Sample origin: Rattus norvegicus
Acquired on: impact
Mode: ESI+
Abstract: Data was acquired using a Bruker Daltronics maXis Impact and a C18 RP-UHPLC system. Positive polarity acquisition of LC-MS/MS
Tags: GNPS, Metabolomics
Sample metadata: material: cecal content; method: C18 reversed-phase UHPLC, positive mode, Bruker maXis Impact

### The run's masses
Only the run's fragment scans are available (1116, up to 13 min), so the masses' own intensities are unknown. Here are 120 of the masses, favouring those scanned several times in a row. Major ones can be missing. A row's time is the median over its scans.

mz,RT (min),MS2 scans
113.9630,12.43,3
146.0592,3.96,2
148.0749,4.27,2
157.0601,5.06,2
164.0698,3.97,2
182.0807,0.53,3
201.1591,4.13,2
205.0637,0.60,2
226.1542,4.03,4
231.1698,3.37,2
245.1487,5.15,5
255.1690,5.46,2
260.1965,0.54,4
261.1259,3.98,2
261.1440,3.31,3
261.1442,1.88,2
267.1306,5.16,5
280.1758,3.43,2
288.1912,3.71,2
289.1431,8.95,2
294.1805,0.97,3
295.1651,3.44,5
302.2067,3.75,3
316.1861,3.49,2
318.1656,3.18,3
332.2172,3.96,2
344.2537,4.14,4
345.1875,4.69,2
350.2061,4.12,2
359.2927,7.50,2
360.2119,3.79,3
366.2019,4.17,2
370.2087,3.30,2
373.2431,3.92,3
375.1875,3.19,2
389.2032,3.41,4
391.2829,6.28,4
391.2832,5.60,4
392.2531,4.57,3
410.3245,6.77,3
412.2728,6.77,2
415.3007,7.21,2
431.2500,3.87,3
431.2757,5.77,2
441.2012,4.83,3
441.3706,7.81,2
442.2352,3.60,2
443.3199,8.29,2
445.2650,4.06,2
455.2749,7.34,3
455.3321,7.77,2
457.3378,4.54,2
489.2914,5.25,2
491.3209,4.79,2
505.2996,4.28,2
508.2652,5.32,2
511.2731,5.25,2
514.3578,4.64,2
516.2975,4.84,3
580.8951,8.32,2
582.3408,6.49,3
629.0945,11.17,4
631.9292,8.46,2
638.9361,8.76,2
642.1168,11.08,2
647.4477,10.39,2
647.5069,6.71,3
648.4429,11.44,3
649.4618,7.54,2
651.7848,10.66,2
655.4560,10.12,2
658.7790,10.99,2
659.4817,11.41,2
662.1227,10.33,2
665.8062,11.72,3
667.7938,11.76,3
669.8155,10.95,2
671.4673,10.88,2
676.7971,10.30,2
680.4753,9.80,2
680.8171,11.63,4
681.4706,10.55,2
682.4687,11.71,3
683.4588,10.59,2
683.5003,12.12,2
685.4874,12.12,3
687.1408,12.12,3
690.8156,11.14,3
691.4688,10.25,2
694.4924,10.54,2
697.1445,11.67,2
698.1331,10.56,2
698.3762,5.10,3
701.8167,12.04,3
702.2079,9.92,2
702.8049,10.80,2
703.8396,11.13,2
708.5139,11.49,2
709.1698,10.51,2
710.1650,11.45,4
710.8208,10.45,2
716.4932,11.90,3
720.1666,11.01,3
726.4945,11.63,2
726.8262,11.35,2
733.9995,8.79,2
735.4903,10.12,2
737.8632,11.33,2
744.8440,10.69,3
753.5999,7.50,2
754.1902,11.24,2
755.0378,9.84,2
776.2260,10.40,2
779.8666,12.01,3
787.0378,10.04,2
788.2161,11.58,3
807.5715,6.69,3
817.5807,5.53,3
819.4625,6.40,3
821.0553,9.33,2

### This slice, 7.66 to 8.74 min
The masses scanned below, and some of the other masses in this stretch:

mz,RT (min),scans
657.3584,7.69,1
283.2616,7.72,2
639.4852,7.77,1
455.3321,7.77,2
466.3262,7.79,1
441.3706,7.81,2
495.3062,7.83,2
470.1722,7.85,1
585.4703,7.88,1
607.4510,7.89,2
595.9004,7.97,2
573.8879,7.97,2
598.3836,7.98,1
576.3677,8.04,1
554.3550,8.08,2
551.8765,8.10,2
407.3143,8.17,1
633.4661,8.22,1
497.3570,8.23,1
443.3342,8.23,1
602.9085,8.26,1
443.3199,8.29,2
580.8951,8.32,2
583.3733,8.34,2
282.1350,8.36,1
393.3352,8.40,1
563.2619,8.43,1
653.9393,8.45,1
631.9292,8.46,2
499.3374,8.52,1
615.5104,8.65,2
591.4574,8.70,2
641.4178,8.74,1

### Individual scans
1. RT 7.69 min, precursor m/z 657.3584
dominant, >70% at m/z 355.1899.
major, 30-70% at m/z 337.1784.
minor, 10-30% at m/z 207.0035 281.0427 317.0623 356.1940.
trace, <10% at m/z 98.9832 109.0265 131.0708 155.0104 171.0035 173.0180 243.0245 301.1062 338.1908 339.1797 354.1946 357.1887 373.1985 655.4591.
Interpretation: Tentative formulas, best first: C35H54NaO10+ 0.12.

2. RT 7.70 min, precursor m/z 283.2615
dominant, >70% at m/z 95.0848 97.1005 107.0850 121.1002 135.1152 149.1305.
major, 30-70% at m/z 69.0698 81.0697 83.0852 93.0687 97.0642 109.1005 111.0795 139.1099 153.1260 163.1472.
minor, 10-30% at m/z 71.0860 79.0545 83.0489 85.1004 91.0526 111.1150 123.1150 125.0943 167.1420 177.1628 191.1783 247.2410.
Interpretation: Likely formula C18H34O2 ([M+H]+, ion C18H35O2+). Likely class: Fatty Acyls.
Peak formulas, by exact mass:
- m/z 247.2410 C18H31+ (2 H2O lost)
- m/z 167.1420 C11H19O+
- m/z 153.1260 C10H17O+
- m/z 135.1152 C10H15+
- m/z 121.1002 C9H13+
- m/z 111.0795 C7H11O+
- m/z 109.1005 C8H13+
- m/z 107.0850 C8H11+
- m/z 97.1005 C7H13+
- m/z 97.0642 C6H9O+
- m/z 95.0848 C7H11+
- m/z 93.0687 C7H9+
- m/z 85.1004 C6H13+
- m/z 83.0852 C6H11+
- m/z 83.0489 C5H7O+
- m/z 81.0697 C6H9+
- m/z 79.0545 C6H7+
- m/z 71.0860 C5H11+
- m/z 69.0698 C5H9+

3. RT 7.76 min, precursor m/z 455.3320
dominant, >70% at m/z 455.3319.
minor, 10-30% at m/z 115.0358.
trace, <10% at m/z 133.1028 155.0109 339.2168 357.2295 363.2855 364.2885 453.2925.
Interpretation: Likely formula C24H48O6 ([M+Na]+, ion C24H48NaO6+). A better scan would help confirm this.
Peak formulas, by exact mass:
- m/z 455.3319 precursor
- m/z 115.0358 C3H8NaO3+

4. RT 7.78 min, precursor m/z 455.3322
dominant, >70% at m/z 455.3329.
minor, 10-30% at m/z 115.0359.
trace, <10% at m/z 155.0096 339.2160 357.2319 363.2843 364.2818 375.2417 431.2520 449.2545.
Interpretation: Likely formula C24H48O6 ([M+Na]+, ion C24H48NaO6+).
Peak formulas, by exact mass:
- m/z 455.3329 precursor
- m/z 363.2843 C21H40NaO3+ (C3H8O3 lost)
- m/z 115.0359 C3H8NaO3+

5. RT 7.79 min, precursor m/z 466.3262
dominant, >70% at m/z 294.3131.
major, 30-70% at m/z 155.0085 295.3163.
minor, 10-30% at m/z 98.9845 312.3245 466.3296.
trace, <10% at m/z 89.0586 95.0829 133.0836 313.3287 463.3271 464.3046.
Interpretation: Likely formula C23H48NO6P ([M+H]+, ion C23H49NO6P+). A better scan would help confirm this.
Peak formulas, by exact mass:
- m/z 466.3296 precursor
- m/z 312.3245 C20H42NO+
- m/z 294.3131 C20H40N+
- m/z 98.9845 H4O4P+

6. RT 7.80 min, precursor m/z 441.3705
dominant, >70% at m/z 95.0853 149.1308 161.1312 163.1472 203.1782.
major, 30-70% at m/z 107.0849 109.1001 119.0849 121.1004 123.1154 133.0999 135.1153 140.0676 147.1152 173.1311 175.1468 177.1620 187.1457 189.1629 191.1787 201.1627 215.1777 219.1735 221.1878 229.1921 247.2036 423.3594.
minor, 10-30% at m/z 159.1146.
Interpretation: C30H48O2, seen as [M+H]+. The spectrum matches Soyaspongenol C, CC1(C)C=CC2(C)CCC3(C)C(=CCC4C5(C)CCC(O)C(C)(CO)C5CCC43C)C2C1 (MSI level 2). (Prenol lipids).
Peak formulas, by exact mass:
- m/z 423.3594 C30H47O+ (H2O lost)
- m/z 247.2036 C17H27O+
- m/z 221.1878 C15H25O+
- m/z 219.1735 C15H23O+
- m/z 215.1777 C16H23+
- m/z 203.1782 C15H23+
- m/z 201.1627 C15H21+
- m/z 191.1787 C14H23+
- m/z 189.1629 C14H21+
- m/z 177.1620 C13H21+
- m/z 175.1468 C13H19+
- m/z 173.1311 C13H17+
- m/z 163.1472 C12H19+
- m/z 161.1312 C12H17+
- m/z 149.1308 C11H17+
- m/z 147.1152 C11H15+
- m/z 135.1153 C10H15+
- m/z 133.0999 C10H13+
- m/z 123.1154 C9H15+
- m/z 121.1004 C9H13+
- m/z 119.0849 C9H11+
- m/z 109.1001 C8H13+
- m/z 107.0849 C8H11+
- m/z 95.0853 C7H11+

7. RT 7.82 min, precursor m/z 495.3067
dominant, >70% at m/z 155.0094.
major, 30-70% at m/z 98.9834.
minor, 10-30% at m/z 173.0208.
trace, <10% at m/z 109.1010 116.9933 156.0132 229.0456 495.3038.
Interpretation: Likely formula C24H47O8P ([M+H]+, ion C24H48O8P+). Likely class: Glycerophospholipids.
Peak formulas, by exact mass:
- m/z 495.3038 precursor
- m/z 229.0456 C6H14O7P+
- m/z 173.0208 C3H10O6P+
- m/z 155.0094 C3H8O5P+
- m/z 109.1010 C8H13+
- m/z 98.9834 H4O4P+

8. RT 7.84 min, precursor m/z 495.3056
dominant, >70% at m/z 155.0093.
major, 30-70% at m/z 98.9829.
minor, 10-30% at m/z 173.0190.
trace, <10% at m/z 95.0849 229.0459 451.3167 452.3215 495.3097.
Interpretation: Likely formula C24H47O8P ([M+H]+, ion C24H48O8P+).
Peak formulas, by exact mass:
- m/z 451.3167 C23H48O6P+ (CO2 lost)
- m/z 229.0459 C6H14O7P+
- m/z 155.0093 C3H8O5P+
- m/z 98.9829 H4O4P+
- m/z 95.0849 C7H11+

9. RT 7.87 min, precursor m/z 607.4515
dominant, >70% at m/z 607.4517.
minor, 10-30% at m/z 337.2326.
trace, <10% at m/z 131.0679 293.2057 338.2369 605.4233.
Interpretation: Tentative composition C34H64NaO7+.
Peak formulas, by exact mass:
- m/z 607.4517 precursor
- m/z 337.2326 C18H34NaO4+
- m/z 293.2057 C16H30NaO3+

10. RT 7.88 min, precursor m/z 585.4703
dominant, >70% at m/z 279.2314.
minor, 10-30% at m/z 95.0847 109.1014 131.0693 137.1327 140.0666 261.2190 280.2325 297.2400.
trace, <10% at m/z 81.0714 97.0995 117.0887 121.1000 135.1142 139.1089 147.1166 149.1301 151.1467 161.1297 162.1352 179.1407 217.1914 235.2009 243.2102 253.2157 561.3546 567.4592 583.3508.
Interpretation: Tentative composition C34H65O7+.
Peak formulas, by exact mass:
- m/z 567.4592 C34H63O6+ (H2O lost)
- m/z 297.2400 C18H33O3+
- m/z 279.2314 C18H31O2+
- m/z 261.2190 C18H29O+
- m/z 253.2157 C16H29O2+
- m/z 243.2102 C18H27+
- m/z 151.1467 C11H19+
- m/z 147.1166 C11H15+
- m/z 137.1327 C10H17+
- m/z 131.0693 C6H11O3+
- m/z 121.1000 C9H13+
- m/z 109.1014 C8H13+
- m/z 95.0847 C7H11+

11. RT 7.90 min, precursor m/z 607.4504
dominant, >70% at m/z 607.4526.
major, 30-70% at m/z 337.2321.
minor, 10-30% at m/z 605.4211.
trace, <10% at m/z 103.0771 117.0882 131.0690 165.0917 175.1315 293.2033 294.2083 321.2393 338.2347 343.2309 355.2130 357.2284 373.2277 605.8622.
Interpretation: Tentative composition C34H64NaO7+.
Peak formulas, by exact mass:
- m/z 607.4526 precursor
- m/z 337.2321 C18H34NaO4+
- m/z 175.1315 C9H19O3+
- m/z 131.0690 C6H11O3+

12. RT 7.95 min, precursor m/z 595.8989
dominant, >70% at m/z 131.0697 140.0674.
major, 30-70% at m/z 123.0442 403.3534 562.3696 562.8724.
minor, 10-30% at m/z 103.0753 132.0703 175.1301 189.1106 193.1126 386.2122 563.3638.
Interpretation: Low-mass fragments fit 123.0442 C7H7O2+, 103.0753 C5H11O2+.

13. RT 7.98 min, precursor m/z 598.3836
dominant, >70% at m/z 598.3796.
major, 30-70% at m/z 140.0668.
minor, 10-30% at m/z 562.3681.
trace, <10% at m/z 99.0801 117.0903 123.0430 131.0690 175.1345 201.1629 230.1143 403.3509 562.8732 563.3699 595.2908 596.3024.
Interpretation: Tentative formulas, best first: C30H58NNaO7P+ 0.32.

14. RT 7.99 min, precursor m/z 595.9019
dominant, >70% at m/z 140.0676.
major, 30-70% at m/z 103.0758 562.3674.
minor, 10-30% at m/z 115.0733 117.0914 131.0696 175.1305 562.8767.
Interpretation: Low-mass fragments fit 117.0914 C6H13O2+, 103.0758 C5H11O2+.

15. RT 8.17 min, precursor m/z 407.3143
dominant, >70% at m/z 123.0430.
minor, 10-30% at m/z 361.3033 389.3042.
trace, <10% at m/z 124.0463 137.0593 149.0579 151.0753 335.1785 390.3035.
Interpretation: Likely formula C25H42O4 ([M+H]+, ion C25H43O4+).
Peak formulas, by exact mass:
- m/z 389.3042 C25H41O3+ (H2O lost)
- m/z 151.0753 C9H11O2+
- m/z 137.0593 C8H9O2+
- m/z 123.0430 C7H7O2+

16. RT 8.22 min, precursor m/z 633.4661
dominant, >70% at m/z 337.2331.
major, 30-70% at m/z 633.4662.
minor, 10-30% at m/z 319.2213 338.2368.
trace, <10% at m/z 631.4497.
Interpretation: Likely formula C36H66O7 ([M+Na]+, ion C36H66NaO7+).
Possible structures for C36H66O7 [M+Na]+ (probability):
- CCCCCC=CCC(O)C(O)CCCCCCCC(=O)OC(CCCCCCCC(=O)O)C(O)CC=CCCCCC (in silico), p=0.06
- CCCCCC=CCC(O)C(O)CCCCCCCC(=O)OC(CC=CCCCCC)C(O)CCCCCCCC(=O)O (in silico), p=0.03
- CCCCCCC(O)CC=CCCCCCCC(O)C(=O)OC(CCCCCCC=CCC(O)CCCCCC)C(=O)O (in silico), p=0.03
- other, p=0.88
Peak formulas, by exact mass:
- m/z 633.4662 precursor
- m/z 337.2331 C18H34NaO4+
- m/z 319.2213 C18H32NaO3+

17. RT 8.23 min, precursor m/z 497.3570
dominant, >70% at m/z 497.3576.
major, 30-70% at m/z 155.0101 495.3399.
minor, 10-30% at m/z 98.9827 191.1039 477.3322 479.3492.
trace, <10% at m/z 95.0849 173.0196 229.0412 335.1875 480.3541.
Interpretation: Tentative composition C30H50NaO4+. A better scan would help confirm this.
Peak formulas, by exact mass:
- m/z 497.3576 precursor
- m/z 479.3492 C30H48NaO3+ (H2O lost)
- m/z 191.1039 C10H16NaO2+
- m/z 173.0196 C8H6NaO3+
- m/z 95.0849 C7H11+

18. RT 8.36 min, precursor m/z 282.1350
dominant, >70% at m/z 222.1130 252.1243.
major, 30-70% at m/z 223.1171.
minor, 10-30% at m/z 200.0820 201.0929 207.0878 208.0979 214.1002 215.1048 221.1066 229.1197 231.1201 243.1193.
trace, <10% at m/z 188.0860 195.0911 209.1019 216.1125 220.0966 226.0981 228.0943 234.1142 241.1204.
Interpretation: Neutral losses: CH2O to 252.1243, C2H4O2 to 222.1130.

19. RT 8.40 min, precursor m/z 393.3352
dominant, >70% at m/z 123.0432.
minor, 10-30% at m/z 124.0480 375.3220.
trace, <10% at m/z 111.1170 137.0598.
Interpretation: Likely formula C25H44O3 ([M+H]+, ion C25H45O3+).
Peak formulas, by exact mass:
- m/z 375.3220 C25H43O2+ (H2O lost)
- m/z 137.0598 C8H9O2+
- m/z 123.0432 C7H7O2+
- m/z 111.1170 C8H15+

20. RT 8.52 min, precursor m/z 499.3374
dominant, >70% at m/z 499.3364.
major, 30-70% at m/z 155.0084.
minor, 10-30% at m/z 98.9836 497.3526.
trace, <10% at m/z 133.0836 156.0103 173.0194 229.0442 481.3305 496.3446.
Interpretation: Tentative composition C29H48NaO5+. A better scan would help confirm this.

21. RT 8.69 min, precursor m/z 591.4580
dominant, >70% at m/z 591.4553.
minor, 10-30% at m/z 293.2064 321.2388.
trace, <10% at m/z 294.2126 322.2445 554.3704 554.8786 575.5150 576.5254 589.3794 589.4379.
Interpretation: Tentative composition C34H64NaO6+. A better scan would help confirm this.
Possible structures for C34H64O6 [M+Na]+ (probability):
- 4,7-di(nonanoyloxy)heptyl nonanoate, CCCCCCCCC(=O)OCCCC(CCCOC(=O)CCCCCCCC)OC(=O)CCCCCCCC, p=0.17
- other, p=0.83
Peak formulas, by exact mass:
- m/z 591.4553 precursor
- m/z 321.2388 C18H34NaO3+
- m/z 293.2064 C16H30NaO3+

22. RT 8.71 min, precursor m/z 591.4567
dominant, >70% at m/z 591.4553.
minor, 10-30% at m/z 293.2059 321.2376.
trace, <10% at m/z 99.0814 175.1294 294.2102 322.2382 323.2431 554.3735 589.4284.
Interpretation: Tentative composition C34H64NaO6+. A better scan would help confirm this.
Possible structures for C34H64O6 [M+Na]+ (probability):
- 4,7-di(nonanoyloxy)heptyl nonanoate, CCCCCCCCC(=O)OCCCC(CCCOC(=O)CCCCCCCC)OC(=O)CCCCCCCC, p=0.17
- other, p=0.83
Peak formulas, by exact mass:
- m/z 591.4553 precursor
- m/z 321.2376 C18H34NaO3+
- m/z 293.2059 C16H30NaO3+

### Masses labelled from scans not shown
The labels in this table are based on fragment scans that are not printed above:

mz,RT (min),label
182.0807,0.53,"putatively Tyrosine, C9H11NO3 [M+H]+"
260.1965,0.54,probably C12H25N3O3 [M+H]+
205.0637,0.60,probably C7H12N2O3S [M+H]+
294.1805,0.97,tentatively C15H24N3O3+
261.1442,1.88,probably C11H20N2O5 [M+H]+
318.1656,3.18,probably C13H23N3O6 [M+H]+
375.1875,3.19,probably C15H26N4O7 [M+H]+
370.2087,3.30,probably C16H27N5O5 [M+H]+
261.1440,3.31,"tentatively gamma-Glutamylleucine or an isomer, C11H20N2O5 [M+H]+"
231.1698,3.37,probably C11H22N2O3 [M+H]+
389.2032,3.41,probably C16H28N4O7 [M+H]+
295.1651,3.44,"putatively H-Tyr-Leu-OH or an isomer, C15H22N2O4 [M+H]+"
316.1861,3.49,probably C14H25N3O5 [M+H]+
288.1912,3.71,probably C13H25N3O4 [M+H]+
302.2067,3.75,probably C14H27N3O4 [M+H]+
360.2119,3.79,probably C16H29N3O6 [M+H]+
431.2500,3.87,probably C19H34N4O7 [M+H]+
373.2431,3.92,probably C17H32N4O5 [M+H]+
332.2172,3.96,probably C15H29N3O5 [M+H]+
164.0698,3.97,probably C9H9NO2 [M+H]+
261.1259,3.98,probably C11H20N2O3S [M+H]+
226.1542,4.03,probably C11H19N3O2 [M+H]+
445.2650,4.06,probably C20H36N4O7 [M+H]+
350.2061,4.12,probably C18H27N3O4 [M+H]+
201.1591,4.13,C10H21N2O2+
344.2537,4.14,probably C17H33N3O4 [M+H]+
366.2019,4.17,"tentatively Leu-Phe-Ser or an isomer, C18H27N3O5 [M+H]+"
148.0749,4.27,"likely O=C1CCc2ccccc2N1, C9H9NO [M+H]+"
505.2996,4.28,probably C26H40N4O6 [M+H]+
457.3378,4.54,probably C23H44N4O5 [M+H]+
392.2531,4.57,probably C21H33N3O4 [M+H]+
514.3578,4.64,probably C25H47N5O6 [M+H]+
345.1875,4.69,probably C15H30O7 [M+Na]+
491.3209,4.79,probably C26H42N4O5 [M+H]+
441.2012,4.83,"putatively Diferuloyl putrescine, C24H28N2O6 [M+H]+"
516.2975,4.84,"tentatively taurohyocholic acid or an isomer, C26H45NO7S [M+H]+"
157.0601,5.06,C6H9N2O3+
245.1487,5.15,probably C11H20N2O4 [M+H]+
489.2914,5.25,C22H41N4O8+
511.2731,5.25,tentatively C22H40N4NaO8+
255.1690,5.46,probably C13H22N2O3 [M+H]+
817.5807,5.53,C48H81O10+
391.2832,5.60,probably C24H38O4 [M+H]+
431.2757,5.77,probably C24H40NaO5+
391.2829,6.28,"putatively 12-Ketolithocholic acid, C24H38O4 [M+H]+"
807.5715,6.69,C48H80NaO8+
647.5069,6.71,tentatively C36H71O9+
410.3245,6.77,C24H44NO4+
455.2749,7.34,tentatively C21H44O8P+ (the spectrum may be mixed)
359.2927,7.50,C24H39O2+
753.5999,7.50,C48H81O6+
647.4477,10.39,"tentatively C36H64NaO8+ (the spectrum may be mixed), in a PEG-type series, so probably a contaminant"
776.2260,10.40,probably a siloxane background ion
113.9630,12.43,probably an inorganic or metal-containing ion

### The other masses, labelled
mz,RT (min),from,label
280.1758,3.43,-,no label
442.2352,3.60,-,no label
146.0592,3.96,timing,probably [M+H-H2O]+ of the molecule that gives 164.0698 (C9H9NO2)
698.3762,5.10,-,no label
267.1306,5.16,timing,probably [M+Na]+ of the molecule that gives 245.1487 (C11H20N2O4)
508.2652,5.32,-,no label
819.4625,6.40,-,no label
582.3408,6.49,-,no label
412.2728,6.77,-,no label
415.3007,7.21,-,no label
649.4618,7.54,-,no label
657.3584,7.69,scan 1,no label
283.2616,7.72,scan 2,probably C18H34O2 [M+H]+
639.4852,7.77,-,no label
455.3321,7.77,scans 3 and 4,probably C24H48O6 [M+Na]+
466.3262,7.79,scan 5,probably C23H48NO6P [M+H]+
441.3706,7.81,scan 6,"putatively Soyaspongenol C, C30H48O2 [M+H]+"
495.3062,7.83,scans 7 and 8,probably C24H47O8P [M+H]+
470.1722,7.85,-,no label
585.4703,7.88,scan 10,tentatively C34H65O7+
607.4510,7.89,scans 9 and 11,tentatively C34H64NaO7+
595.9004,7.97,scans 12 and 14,no label
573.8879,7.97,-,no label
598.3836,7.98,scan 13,no label
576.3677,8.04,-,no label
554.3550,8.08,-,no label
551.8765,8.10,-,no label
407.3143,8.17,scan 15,probably C25H42O4 [M+H]+
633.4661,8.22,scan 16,probably C36H66O7 [M+Na]+
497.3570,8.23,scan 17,tentatively C30H50NaO4+
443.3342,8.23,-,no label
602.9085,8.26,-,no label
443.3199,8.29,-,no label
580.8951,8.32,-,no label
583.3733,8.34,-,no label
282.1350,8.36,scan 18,no label
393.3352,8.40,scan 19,probably C25H44O3 [M+H]+
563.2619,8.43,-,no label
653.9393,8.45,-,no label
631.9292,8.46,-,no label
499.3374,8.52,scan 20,tentatively C29H48NaO5+
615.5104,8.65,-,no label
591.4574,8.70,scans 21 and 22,tentatively C34H64NaO6+
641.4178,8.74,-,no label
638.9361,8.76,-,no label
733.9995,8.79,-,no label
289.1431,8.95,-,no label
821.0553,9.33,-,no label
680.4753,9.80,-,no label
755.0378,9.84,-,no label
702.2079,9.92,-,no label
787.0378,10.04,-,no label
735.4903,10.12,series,"probably a PEG-type polymer or detergent, in a series 44.026 Da apart in neutral mass"
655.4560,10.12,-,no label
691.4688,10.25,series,"probably a PEG-type polymer or detergent, in a series 44.026 Da apart in neutral mass"
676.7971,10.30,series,"probably a PEG-type polymer or detergent, in a series 44.026 Da apart in neutral mass"
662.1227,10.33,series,"probably a PEG-type polymer or detergent, in a series 44.026 Da apart in neutral mass"
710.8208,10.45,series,"probably a PEG-type polymer or detergent, in a series 44.026 Da apart in neutral mass"
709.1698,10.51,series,"probably a PEG-type polymer or detergent, in a series 44.026 Da apart in neutral mass"
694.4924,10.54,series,"probably a PEG-type polymer or detergent, in a series 44.026 Da apart in neutral mass"
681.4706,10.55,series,"probably a PEG-type polymer or detergent, in a series 44.026 Da apart in neutral mass"
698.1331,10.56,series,"probably a PEG-type polymer or detergent, in a series 44.026 Da apart in neutral mass"
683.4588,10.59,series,"probably a PEG-type polymer or detergent, in a series 44.026 Da apart in neutral mass"
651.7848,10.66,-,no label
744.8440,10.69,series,"probably a PEG-type polymer or detergent, in a series 44.026 Da apart in neutral mass"
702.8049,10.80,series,"probably a PEG-type polymer or detergent, in a series 44.026 Da apart in neutral mass"
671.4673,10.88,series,"probably a PEG-type polymer or detergent, in a series 44.026 Da apart in neutral mass"
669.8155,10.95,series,"probably a PEG-type polymer or detergent, in a series 44.026 Da apart in neutral mass"
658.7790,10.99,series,"probably a PEG-type polymer or detergent, in a series 44.026 Da apart in neutral mass"
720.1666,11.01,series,"probably a PEG-type polymer or detergent, in a series 44.026 Da apart in neutral mass"
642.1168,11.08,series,"probably a PEG-type polymer or detergent, in a series 44.026 Da apart in neutral mass"
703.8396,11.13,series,"probably a PEG-type polymer or detergent, in a series 44.026 Da apart in neutral mass"
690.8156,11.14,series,"probably a PEG-type polymer or detergent, in a series 44.026 Da apart in neutral mass"
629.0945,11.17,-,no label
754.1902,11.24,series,"probably a PEG-type polymer or detergent, in a series 44.026 Da apart in neutral mass"
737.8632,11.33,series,"probably a PEG-type polymer or detergent, in a series 44.026 Da apart in neutral mass"
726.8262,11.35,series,"probably a PEG-type polymer or detergent, in a series 44.026 Da apart in neutral mass"
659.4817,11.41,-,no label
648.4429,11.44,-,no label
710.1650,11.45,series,"probably a PEG-type polymer or detergent, in a series 44.026 Da apart in neutral mass"
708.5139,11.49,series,"probably a PEG-type polymer or detergent, in a series 44.026 Da apart in neutral mass"
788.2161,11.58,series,"probably a PEG-type polymer or detergent, in a series 44.026 Da apart in neutral mass"
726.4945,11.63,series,"probably a PEG-type polymer or detergent, in a series 44.026 Da apart in neutral mass"
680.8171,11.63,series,"probably a PEG-type polymer or detergent, in a series 44.026 Da apart in neutral mass"
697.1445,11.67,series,"probably a PEG-type polymer or detergent, in a series 44.026 Da apart in neutral mass"
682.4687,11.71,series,"probably a PEG-type polymer or detergent, in a series 44.026 Da apart in neutral mass"
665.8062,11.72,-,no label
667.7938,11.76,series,"probably a PEG-type polymer or detergent, in a series 44.026 Da apart in neutral mass"
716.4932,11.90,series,"probably a PEG-type polymer or detergent, in a series 44.026 Da apart in neutral mass"
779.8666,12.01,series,"probably a PEG-type polymer or detergent, in a series 44.026 Da apart in neutral mass"
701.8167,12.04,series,"probably a PEG-type polymer or detergent, in a series 44.026 Da apart in neutral mass"
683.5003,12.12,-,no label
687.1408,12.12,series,"probably a PEG-type polymer or detergent, in a series 44.026 Da apart in neutral mass"
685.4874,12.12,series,"probably a PEG-type polymer or detergent, in a series 44.026 Da apart in neutral mass"

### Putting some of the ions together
- At 3.97 min, 2 masses probably come from one molecule, C9H9NO2: 164.0698 [M+H]+ and 146.0592 [M+H-H2O]+.
- At 5.15 min, 2 masses probably come from one molecule, C11H20N2O4: 245.1487 [M+H]+ and 267.1306 [M+Na]+.